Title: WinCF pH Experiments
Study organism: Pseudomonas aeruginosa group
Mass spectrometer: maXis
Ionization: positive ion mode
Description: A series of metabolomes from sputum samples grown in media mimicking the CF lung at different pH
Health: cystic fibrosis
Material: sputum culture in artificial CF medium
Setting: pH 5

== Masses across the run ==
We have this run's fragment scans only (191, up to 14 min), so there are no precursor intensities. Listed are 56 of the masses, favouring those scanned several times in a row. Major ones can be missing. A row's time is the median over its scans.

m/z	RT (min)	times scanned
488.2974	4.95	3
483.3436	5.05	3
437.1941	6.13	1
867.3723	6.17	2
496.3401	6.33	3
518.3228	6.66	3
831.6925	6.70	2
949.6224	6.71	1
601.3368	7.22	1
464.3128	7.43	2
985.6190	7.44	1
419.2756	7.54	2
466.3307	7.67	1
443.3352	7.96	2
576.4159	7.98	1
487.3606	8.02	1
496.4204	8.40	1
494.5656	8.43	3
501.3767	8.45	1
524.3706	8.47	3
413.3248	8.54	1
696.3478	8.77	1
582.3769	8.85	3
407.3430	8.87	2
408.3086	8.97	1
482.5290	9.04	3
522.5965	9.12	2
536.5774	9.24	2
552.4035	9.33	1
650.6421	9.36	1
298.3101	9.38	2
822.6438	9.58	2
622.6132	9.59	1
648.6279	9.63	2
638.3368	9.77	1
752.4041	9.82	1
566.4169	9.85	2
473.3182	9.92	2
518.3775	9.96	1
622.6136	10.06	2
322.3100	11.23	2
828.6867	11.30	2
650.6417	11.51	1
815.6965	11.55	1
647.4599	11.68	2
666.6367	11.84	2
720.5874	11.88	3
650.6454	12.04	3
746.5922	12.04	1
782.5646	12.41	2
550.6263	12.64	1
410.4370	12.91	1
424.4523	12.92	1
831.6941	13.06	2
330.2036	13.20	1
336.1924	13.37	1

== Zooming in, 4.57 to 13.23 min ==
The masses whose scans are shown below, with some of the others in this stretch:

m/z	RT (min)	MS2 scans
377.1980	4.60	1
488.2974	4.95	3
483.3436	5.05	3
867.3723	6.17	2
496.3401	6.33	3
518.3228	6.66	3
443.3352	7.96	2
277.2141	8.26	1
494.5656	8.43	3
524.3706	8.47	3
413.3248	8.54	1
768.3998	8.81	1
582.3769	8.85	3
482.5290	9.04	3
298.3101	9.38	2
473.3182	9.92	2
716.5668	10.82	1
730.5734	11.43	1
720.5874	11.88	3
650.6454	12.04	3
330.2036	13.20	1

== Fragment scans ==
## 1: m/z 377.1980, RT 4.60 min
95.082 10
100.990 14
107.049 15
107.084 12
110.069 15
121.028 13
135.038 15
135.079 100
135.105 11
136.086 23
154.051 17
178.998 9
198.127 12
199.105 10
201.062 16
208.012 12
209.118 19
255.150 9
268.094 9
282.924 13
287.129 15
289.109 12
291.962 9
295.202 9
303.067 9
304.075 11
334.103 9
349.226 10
[M+H]+ of C21H28O6, probably Bisphenol A bis(2,3-dihydroxypropyl) ether, CC(C)(c1ccc(OCC(O)CO)cc1)c1ccc(OCC(O)CO)cc1.

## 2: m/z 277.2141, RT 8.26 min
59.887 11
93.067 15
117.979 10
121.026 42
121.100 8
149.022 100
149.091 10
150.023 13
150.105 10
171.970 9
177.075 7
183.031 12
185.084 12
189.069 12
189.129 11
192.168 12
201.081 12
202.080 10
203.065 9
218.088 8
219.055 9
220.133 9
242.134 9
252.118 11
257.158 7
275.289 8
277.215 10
Tentative composition C18H29O2+. A better scan would help confirm this. Much of the strong signal is not assigned to this ion.

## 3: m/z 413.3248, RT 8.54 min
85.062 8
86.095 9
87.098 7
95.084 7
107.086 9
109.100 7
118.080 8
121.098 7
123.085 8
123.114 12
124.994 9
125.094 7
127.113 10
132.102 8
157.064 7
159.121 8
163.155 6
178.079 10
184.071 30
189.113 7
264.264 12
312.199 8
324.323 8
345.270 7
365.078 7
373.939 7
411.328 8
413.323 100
Fragments with one fitting formula: 163.155 C6H19N4O+, 127.113 C8H15O+, 109.100 C8H13+, 107.086 C8H11+, 86.095 C5H12N+.

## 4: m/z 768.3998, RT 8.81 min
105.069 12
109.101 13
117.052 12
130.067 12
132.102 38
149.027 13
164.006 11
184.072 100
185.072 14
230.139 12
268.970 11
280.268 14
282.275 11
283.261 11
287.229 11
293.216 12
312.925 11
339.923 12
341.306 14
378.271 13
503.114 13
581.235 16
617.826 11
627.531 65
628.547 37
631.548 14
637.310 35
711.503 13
Fragments with one fitting formula: 132.102 C6H14NO2+, 109.101 C8H13+, 105.069 C8H9+.

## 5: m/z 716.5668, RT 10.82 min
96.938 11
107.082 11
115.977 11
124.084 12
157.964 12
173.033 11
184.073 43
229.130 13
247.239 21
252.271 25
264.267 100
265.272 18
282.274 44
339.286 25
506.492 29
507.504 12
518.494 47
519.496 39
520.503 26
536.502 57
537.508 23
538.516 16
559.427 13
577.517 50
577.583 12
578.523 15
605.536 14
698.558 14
Neutral losses: H2O to 698.558, C6H12O6 to 536.502. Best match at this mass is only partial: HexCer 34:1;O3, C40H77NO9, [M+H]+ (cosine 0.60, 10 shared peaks).

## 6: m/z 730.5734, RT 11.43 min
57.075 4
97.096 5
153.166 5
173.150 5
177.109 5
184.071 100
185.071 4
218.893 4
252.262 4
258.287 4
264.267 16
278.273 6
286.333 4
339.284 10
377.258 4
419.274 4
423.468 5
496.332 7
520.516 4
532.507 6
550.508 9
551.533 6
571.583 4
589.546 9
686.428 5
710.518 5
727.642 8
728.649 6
The ion is C41H81NO7P+.

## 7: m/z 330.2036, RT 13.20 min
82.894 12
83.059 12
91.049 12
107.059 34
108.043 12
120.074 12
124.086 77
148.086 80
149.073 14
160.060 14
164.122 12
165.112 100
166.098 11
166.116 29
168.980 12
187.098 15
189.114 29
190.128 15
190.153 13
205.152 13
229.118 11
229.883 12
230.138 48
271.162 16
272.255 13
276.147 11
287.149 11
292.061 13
Tentative composition C16H24N7O+.
Assigned peaks:
- 108.043 C6H6NO+
- 124.086 C6H10N3+
- 148.086 C8H10N3+
- 165.112 C8H13N4+
- 166.098 C8H12N3O+
- 187.098 C10H11N4+
- 189.114 C10H13N4+
- 229.118 C11H13N6+
- 287.149 C13H17N7O+•

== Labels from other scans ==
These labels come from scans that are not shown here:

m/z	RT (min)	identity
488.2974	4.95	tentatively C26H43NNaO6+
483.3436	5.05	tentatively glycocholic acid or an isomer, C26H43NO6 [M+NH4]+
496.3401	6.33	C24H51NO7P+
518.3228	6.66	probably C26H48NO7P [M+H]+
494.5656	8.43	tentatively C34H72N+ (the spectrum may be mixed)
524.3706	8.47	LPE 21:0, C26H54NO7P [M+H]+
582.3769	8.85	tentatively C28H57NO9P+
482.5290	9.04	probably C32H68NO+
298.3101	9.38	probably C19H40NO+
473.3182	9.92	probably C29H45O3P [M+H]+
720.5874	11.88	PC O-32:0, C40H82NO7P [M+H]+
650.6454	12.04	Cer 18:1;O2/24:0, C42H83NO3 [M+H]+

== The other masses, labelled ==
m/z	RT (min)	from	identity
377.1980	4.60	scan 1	likely Bisphenol A bis(2,3-dihydroxypropyl) ether, C21H28O6 [M+H]+, usually a lab contaminant
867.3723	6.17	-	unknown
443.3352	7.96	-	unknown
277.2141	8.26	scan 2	tentatively C18H29O2+ (the spectrum may be mixed)
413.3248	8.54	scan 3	unknown
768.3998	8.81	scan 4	unknown
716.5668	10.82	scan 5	unknown
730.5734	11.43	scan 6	probably C41H81NO7P+
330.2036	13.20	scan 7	tentatively C16H24N7O+